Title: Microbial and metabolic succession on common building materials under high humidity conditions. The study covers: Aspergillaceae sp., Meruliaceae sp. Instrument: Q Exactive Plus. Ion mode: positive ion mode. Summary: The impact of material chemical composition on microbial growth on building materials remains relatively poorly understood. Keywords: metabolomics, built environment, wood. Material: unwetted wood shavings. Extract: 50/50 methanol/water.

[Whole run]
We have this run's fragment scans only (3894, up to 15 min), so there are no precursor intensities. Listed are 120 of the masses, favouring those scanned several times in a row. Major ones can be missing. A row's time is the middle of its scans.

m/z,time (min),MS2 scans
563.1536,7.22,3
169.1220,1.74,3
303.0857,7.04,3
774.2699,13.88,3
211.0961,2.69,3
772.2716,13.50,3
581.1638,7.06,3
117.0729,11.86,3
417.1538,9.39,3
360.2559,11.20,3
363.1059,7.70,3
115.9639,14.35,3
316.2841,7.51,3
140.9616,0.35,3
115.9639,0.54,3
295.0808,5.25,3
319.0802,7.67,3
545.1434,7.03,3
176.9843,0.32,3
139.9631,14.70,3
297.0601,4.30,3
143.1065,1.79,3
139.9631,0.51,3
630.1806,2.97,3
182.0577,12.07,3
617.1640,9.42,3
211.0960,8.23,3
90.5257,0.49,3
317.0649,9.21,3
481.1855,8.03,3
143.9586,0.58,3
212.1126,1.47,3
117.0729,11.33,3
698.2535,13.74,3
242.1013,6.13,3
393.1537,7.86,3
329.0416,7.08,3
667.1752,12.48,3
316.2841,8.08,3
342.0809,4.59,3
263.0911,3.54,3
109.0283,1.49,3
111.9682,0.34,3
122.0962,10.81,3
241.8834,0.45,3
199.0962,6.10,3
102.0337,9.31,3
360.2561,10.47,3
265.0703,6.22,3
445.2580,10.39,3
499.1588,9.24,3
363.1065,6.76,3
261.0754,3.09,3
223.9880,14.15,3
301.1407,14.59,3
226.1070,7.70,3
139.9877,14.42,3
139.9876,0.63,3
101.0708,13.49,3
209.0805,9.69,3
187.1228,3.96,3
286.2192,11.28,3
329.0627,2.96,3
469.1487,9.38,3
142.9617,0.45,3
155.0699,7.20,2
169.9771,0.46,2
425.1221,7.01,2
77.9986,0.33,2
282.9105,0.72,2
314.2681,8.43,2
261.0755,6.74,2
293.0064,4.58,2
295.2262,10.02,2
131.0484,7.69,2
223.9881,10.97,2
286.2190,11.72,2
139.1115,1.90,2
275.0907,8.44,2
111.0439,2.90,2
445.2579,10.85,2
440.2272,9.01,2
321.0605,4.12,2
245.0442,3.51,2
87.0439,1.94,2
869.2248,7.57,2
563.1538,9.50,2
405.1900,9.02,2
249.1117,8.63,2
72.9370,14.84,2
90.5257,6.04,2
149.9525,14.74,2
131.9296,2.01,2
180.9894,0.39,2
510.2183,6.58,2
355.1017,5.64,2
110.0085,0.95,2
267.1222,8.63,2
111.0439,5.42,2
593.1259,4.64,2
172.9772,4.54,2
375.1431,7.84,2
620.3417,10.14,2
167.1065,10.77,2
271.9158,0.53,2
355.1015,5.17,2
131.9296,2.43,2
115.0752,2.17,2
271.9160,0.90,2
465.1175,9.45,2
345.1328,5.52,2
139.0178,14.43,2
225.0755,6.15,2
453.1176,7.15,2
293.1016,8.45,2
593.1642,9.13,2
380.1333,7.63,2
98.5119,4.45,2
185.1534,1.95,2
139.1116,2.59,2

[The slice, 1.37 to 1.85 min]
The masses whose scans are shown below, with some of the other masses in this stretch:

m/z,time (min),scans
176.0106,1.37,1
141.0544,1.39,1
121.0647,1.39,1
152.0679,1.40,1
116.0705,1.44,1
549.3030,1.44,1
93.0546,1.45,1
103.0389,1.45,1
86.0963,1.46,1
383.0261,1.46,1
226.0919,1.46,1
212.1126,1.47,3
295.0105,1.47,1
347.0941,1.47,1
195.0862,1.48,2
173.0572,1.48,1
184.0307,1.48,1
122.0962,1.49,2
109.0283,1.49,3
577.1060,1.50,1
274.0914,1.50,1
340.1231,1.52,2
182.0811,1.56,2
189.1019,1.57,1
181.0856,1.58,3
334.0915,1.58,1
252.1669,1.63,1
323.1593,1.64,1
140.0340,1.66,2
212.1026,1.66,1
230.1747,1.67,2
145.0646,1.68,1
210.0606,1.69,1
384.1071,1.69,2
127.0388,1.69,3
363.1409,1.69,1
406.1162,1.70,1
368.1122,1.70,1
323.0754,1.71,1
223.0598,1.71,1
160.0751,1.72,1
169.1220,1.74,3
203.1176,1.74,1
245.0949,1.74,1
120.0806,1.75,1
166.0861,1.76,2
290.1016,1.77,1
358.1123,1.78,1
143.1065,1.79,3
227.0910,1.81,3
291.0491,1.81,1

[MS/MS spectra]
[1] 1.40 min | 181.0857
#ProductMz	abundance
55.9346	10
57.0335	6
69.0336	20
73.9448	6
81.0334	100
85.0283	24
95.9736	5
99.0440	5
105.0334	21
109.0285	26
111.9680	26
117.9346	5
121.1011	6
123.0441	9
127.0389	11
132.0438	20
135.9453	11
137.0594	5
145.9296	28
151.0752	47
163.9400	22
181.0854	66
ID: C10H13O3+; most likely C10H12O3 as [M+H]+. No structure assigned.
Peak formulas, by exact mass:
  181.0854 C10H13O3+ (precursor)
  151.0752 C9H11O2+
  137.0594 C8H9O2+
  127.0389 C6H7O3+
  123.0441 C7H7O2+
  109.0285 C6H5O2+
  105.0334 C7H5O+
  99.0440 C5H7O2+
  85.0283 C4H5O2+
  81.0334 C5H5O+
  69.0336 C4H5O+
  57.0335 C3H5O+

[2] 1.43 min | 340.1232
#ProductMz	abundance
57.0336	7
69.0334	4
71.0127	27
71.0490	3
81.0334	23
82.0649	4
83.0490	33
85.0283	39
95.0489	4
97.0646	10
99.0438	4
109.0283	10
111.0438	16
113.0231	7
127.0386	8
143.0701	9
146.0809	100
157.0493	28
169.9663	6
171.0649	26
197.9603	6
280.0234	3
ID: Ion formula probably C12H22NO10+.
Peak formulas, by exact mass:
  171.0649 C8H11O4+
  157.0493 C7H9O4+
  143.0701 C7H11O3+
  127.0386 C6H7O3+
  113.0231 C5H5O3+
  111.0438 C6H7O2+
  109.0283 C6H5O2+
  97.0646 C6H9O+
  85.0283 C4H5O2+
  83.0490 C5H7O+
  81.0334 C5H5O+
  71.0127 C3H3O2+
  57.0336 C3H5O+

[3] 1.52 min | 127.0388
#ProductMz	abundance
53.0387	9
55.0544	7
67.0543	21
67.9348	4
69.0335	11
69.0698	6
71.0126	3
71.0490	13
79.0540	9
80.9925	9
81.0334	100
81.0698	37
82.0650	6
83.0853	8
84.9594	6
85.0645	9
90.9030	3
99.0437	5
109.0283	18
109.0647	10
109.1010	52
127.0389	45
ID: The ion is C6H7O3+. May be an in-source fragment.
Peak formulas, by exact mass:
  127.0389 C6H7O3+ (precursor)
  109.0283 C6H5O2+
  99.0437 C5H7O2+
  81.0334 C5H5O+
  71.0490 C4H7O+
  69.0335 C4H5O+
  55.0544 C4H7+
  53.0387 C4H5+

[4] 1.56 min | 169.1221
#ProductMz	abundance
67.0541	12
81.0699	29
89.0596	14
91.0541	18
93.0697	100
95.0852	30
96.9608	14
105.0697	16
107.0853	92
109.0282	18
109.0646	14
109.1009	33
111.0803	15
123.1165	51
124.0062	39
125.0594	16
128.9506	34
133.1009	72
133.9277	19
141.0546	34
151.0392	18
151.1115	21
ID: C10H17O2+; most likely C10H16O2 as [M+H]+. No structure assigned.
Peak formulas, by exact mass:
  151.1115 C10H15O+
  133.1009 C10H13+
  125.0594 C7H9O2+
  123.1165 C9H15+
  111.0803 C7H11O+
  109.1009 C8H13+
  109.0646 C7H9O+
  107.0853 C8H11+
  105.0697 C8H9+
  95.0852 C7H11+
  93.0697 C7H9+
  91.0541 C7H7+
  81.0699 C6H9+
  67.0541 C5H7+

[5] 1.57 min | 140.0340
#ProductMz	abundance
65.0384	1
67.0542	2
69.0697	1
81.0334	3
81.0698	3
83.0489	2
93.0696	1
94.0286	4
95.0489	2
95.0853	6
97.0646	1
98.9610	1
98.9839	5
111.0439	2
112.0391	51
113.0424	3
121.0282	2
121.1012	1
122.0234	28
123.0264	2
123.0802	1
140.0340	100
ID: C6H6NO3+; most likely C6H5NO3 as [M+H]+. No structure assigned.
Possible structures for C6H5NO3 [M+H]+ (probability):
  5-Hydroxypicolinic acid, O=C(O)c1ccc(O)cn1: 0.16
  2-oxo-3H-pyridine-6-carboxylic acid, O=C1CC=CC(C(=O)O)=N1: 0.03
  something else: 0.81
Peak formulas, by exact mass:
  140.0340 C6H6NO3+ (precursor)
  122.0234 C6H4NO2+
  112.0391 C5H6NO2+
  94.0286 C5H4NO+
  81.0334 C5H5O+

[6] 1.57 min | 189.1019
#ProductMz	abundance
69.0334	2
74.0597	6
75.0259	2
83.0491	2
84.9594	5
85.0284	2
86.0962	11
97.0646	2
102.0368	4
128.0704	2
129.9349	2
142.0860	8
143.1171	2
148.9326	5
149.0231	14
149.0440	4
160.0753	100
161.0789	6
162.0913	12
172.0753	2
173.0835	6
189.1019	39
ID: C11H13N2O+; most likely C11H12N2O as [M+H]+. No structure assigned.
Possible structures for C11H12N2O [M+H]+ (probability):
  5-Hydroxytryptoline, Oc1ccc2[nH]c3c(c2c1)CCNC3: 0.10
  7-methoxy-1,2,3,4-tetrahydropyrrolo[3,4-b]indole, COc1ccc2[nH]c3c(c2c1)CNC3: 0.05
  something else: 0.85
Peak formulas, by exact mass:
  189.1019 C11H13N2O+ (precursor)
  162.0913 C10H12NO+
  160.0753 C10H10NO+
  74.0597 C3H8NO+

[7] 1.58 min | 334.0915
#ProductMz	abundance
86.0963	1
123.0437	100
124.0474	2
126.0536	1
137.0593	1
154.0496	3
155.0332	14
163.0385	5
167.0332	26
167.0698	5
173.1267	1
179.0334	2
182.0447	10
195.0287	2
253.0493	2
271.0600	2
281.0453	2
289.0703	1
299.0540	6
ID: Ion formula probably C16H16NO7+.
Peak formulas, by exact mass:
  299.0540 C16H11O6+
  182.0447 C8H8NO4+
  167.0698 C9H11O3+
  167.0332 C8H7O4+
  163.0385 C9H7O3+
  155.0332 C7H7O4+
  123.0437 C7H7O2+

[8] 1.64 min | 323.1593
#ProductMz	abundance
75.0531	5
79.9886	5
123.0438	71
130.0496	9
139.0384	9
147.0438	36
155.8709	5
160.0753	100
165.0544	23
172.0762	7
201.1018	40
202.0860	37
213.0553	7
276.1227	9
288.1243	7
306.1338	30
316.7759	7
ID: Ion formula probably C16H23N2O5+.
Peak formulas, by exact mass:
  306.1338 C16H20NO5+
  276.1227 C15H18NO4+
  202.0860 C12H12NO2+
  201.1018 C12H13N2O+
  172.0762 C11H10NO+
  165.0544 C9H9O3+
  160.0753 C10H10NO+
  147.0438 C9H7O2+
  139.0384 C7H7O3+
  130.0496 C5H8NO3+
  123.0438 C7H7O2+

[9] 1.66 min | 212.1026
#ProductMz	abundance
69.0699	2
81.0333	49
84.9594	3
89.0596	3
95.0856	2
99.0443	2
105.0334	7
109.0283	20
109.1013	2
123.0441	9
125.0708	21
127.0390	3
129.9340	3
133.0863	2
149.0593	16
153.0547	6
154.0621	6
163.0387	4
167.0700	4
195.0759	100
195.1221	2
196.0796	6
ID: The ion is C9H14N3O3+.
Peak formulas, by exact mass:
  195.0759 C9H11N2O3+
  153.0547 C8H9O3+
  125.0708 C6H9N2O+
  123.0441 C7H7O2+
  109.0283 C6H5O2+
  105.0334 C7H5O+
  81.0333 C5H5O+

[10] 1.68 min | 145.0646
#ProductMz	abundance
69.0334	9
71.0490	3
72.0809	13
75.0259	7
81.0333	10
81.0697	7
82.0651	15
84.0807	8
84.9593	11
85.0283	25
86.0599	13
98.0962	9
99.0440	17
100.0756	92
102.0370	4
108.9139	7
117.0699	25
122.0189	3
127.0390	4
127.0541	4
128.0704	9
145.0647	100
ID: The ion is C10H9O+. This ion alone may not settle the call. Some main peaks are unassigned, so the spectrum may be mixed.

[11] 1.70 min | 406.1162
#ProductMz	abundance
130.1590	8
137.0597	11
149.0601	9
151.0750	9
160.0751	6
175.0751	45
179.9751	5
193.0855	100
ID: The ion is best explained as C16H24NO9S+.
Peak formulas, by exact mass:
  193.0855 C11H13O3+
  175.0751 C11H11O2+
  160.0751 C10H10NO+
  151.0750 C9H11O2+
  149.0601 C9H9O2+
  137.0597 C8H9O2+

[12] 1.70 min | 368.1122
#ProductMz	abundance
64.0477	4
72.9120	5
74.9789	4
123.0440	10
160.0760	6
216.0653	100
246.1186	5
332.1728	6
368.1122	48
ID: Ion formula probably C20H18NO6+.
Possible structures for C20H17NO6 [M+H]+ (probability):
  COc1ccc2c(c1)NC1=C(C(=O)OC1)C2c1cc(OC)c2c(c1)OCO2: 0.11
  something else: 0.89
Peak formulas, by exact mass:
  368.1122 C20H18NO6+ (precursor)
  216.0653 C12H10NO3+
  160.0760 C10H10NO+
  123.0440 C7H7O2+

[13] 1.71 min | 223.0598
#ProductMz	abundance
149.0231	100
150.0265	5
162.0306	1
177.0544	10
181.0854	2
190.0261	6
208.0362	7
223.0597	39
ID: C11H11O5+; most likely C11H10O5 as [M+H]+. No structure assigned.
Possible structures for C11H10O5 [M+H]+ (probability):
  ethyl 2-(1,3-benzodioxol-5-yl)-2-oxoacetate, CCOC(=O)C(=O)c1ccc2c(c1)OCO2: 0.05
  2-(2-oxopropoxycarbonyl)benzoic acid, CC(=O)COC(=O)c1ccccc1C(=O)O: 0.04
  2-(oxiran-2-ylmethoxycarbonyl)benzoic acid, O=C(O)c1ccccc1C(=O)OCC1CO1: 0.03
  something else: 0.88
Peak formulas, by exact mass:
  223.0597 C11H11O5+ (precursor)
  177.0544 C10H9O3+
  149.0231 C8H5O3+

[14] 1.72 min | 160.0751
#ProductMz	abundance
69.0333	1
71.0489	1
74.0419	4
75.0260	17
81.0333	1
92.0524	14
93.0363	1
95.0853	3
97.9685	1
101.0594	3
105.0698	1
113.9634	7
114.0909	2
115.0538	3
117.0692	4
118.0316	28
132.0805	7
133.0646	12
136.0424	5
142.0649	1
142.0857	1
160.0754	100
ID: Ion formula probably C10H10NO+. This ion alone may not settle the call.

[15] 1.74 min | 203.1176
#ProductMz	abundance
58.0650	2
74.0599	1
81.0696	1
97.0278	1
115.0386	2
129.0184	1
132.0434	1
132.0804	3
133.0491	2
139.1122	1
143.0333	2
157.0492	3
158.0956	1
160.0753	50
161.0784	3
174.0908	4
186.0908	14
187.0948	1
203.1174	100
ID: C12H15N2O+; most likely C12H14N2O as [M+H]+. No structure assigned. Likely class: Indoles and derivatives.
Peak formulas, by exact mass:
  203.1174 C12H15N2O+ (precursor)
  186.0908 C12H12NO+
  174.0908 C11H12NO+
  160.0753 C10H10NO+
  132.0804 C9H10N+
  58.0650 C3H8N+

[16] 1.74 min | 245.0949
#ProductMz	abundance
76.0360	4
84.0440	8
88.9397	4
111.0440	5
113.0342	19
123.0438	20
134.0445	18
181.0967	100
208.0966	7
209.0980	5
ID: Ion formula probably C10H17N2O3S+.
Possible structures for C10H16N2O3S [M+H]+ (probability):
  Cyclo(L-Pro-OMet), C[S+]([O-])CCC1NC(=O)C2CCCN2C1=O: 0.20
  something else: 0.80
Peak formulas, by exact mass:
  181.0967 C9H13N2O2+
  123.0438 C7H7O2+
  113.0342 C4H5N2O2+
  111.0440 C6H7O2+
  84.0440 C4H6NO+

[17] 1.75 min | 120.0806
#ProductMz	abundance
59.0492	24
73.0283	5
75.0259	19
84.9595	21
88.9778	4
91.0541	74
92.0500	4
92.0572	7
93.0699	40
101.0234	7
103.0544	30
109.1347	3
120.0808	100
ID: The ion is C8H10N+.
Peak formulas, by exact mass:
  120.0808 C8H10N+ (precursor)
  103.0544 C8H7+
  93.0699 C7H9+
  92.0500 C6H6N+
  91.0541 C7H7+

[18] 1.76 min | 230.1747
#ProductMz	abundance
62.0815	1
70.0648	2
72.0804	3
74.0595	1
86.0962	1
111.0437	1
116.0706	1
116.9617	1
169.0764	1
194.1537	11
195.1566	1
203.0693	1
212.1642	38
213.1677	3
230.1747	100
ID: C12H24NO3+; most likely C12H23NO3 as [M+H]+. No structure assigned.
Peak formulas, by exact mass:
  230.1747 C12H24NO3+ (precursor)
  212.1642 C12H22NO2+
  194.1537 C12H20NO+
  72.0804 C4H10N+
  70.0648 C4H8N+

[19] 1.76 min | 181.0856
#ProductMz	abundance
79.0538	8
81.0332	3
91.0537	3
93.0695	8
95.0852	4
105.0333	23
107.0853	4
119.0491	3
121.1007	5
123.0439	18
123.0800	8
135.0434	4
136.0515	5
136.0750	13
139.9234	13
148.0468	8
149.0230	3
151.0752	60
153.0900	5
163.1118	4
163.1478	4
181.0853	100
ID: C10H13O3+; most likely C10H12O3 as [M+H]+. No structure assigned.
Peak formulas, by exact mass:
  181.0853 C10H13O3+ (precursor)
  153.0900 C9H13O2+
  151.0752 C9H11O2+
  135.0434 C8H7O2+
  123.0800 C8H11O+
  123.0439 C7H7O2+
  119.0491 C8H7O+
  107.0853 C8H11+
  105.0333 C7H5O+
  95.0852 C7H11+
  93.0695 C7H9+
  91.0537 C7H7+
  81.0332 C5H5O+
  79.0538 C6H7+

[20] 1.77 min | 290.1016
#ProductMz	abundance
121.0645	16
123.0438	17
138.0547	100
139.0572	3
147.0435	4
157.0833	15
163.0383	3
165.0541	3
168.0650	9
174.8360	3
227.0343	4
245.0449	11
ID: C15H16NO5+; most likely C15H15NO5 as [M+H]+. No structure assigned.
Possible structures for C15H15NO5 [M+H]+ (probability):
  Oc1cc(O)c2c(c1)NC(c1ccc(O)c(O)c1)C(O)C2: 0.26
  Nc1cc(O)c2c(c1)OC(c1ccc(O)c(O)c1)C(O)C2: 0.24
  Nc1cc(O)cc2c1CC(O)C(c1ccc(O)c(O)c1)O2 (in silico): 0.06
  something else: 0.44
Peak formulas, by exact mass:
  245.0449 C13H9O5+
  227.0343 C13H7O4+
  168.0650 C8H10NO3+
  147.0435 C9H7O2+
  138.0547 C7H8NO2+
  123.0438 C7H7O2+
  121.0645 C8H9O+

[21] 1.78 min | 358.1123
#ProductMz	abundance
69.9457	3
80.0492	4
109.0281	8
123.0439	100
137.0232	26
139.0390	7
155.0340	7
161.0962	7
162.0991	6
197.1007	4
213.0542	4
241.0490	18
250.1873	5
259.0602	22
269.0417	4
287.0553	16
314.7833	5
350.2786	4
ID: Ion formula probably C15H20NO9+.
Peak formulas, by exact mass:
  287.0553 C15H11O6+
  259.0602 C14H11O5+
  241.0490 C14H9O4+
  161.0962 C11H13O+
  155.0340 C7H7O4+
  139.0390 C7H7O3+
  137.0232 C7H5O3+
  123.0439 C7H7O2+
  109.0281 C6H5O2+
  80.0492 C5H6N+

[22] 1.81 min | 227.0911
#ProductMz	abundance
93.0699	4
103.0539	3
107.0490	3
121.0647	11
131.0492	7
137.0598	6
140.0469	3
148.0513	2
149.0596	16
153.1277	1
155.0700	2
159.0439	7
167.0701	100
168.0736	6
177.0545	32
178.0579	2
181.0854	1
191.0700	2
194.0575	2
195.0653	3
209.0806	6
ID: C11H15O5+; most likely C11H14O5 as [M+H]+. No structure assigned.
Peak formulas, by exact mass:
  209.0806 C11H13O4+
  177.0545 C10H9O3+
  167.0701 C9H11O3+
  159.0439 C10H7O2+
  149.0596 C9H9O2+
  137.0598 C8H9O2+
  131.0492 C9H7O+
  121.0647 C8H9O+

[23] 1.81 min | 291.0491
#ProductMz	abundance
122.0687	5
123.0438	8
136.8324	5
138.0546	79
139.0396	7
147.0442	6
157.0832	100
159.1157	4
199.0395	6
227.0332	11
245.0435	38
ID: Losses from the precursor: CH2O2 to 245.0435, CH2O2 + H2O to 227.0332. By mass alone: 138.0546 C7H8NO2+, 123.0438 C7H7O2+.

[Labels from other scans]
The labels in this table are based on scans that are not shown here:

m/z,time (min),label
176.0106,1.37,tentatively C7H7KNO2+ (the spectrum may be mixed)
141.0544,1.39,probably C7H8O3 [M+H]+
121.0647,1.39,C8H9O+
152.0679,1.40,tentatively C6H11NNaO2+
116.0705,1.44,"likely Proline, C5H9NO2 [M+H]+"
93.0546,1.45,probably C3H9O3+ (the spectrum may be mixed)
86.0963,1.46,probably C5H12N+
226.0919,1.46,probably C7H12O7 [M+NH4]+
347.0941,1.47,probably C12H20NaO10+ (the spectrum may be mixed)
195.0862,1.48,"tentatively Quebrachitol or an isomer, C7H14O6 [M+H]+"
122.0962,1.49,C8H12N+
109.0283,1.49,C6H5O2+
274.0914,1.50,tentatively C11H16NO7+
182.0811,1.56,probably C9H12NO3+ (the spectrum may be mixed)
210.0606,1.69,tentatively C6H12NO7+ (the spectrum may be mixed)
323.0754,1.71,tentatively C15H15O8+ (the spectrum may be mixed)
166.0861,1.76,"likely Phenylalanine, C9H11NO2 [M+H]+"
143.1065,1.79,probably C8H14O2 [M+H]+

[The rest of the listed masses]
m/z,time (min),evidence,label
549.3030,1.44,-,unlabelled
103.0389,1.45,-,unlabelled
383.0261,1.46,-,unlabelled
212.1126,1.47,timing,probably [M+NH4]+ of the molecule that gives 195.0862 (tentatively Quebrachitol or an isomer)
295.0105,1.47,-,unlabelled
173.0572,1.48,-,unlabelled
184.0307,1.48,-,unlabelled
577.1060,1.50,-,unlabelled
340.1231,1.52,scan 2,tentatively C12H22NO10+
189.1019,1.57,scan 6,probably C11H12N2O [M+H]+
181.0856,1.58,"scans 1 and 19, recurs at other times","probably C10H12O3 [M+H]+ (perhaps background, or a peak's tail)"
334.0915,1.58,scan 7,tentatively C16H16NO7+
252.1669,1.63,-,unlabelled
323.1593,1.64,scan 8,tentatively C16H23N2O5+
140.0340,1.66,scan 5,probably C6H5NO3 [M+H]+
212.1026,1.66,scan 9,C9H14N3O3+
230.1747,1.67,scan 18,probably C12H23NO3 [M+H]+
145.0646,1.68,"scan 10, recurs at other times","probably C10H9O+ (the spectrum may be mixed) (perhaps background, or a peak's tail)"
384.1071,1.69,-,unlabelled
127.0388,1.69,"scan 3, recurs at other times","C6H7O3+ (perhaps background, or a peak's tail)"
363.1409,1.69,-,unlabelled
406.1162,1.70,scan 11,C16H24NO9S+
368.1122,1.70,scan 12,tentatively C20H18NO6+
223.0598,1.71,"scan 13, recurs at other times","probably C11H10O5 [M+H]+ (perhaps background, or a peak's tail)"
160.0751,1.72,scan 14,tentatively C10H10NO+
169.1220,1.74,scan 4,probably C10H16O2 [M+H]+
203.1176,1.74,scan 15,probably C12H14N2O [M+H]+
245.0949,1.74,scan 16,tentatively C10H17N2O3S+
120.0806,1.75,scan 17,C8H10N+
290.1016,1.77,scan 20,probably C15H15NO5 [M+H]+
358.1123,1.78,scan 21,tentatively C15H20NO9+
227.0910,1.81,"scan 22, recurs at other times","probably C11H14O5 [M+H]+ (perhaps background, or a peak's tail)"
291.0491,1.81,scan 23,unlabelled

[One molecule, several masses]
- At 1.48 min, 2 masses probably come from one molecule, tentatively Quebrachitol or an isomer (C7H14O6): 195.0862 [M+H]+ and 212.1126 [M+NH4]+.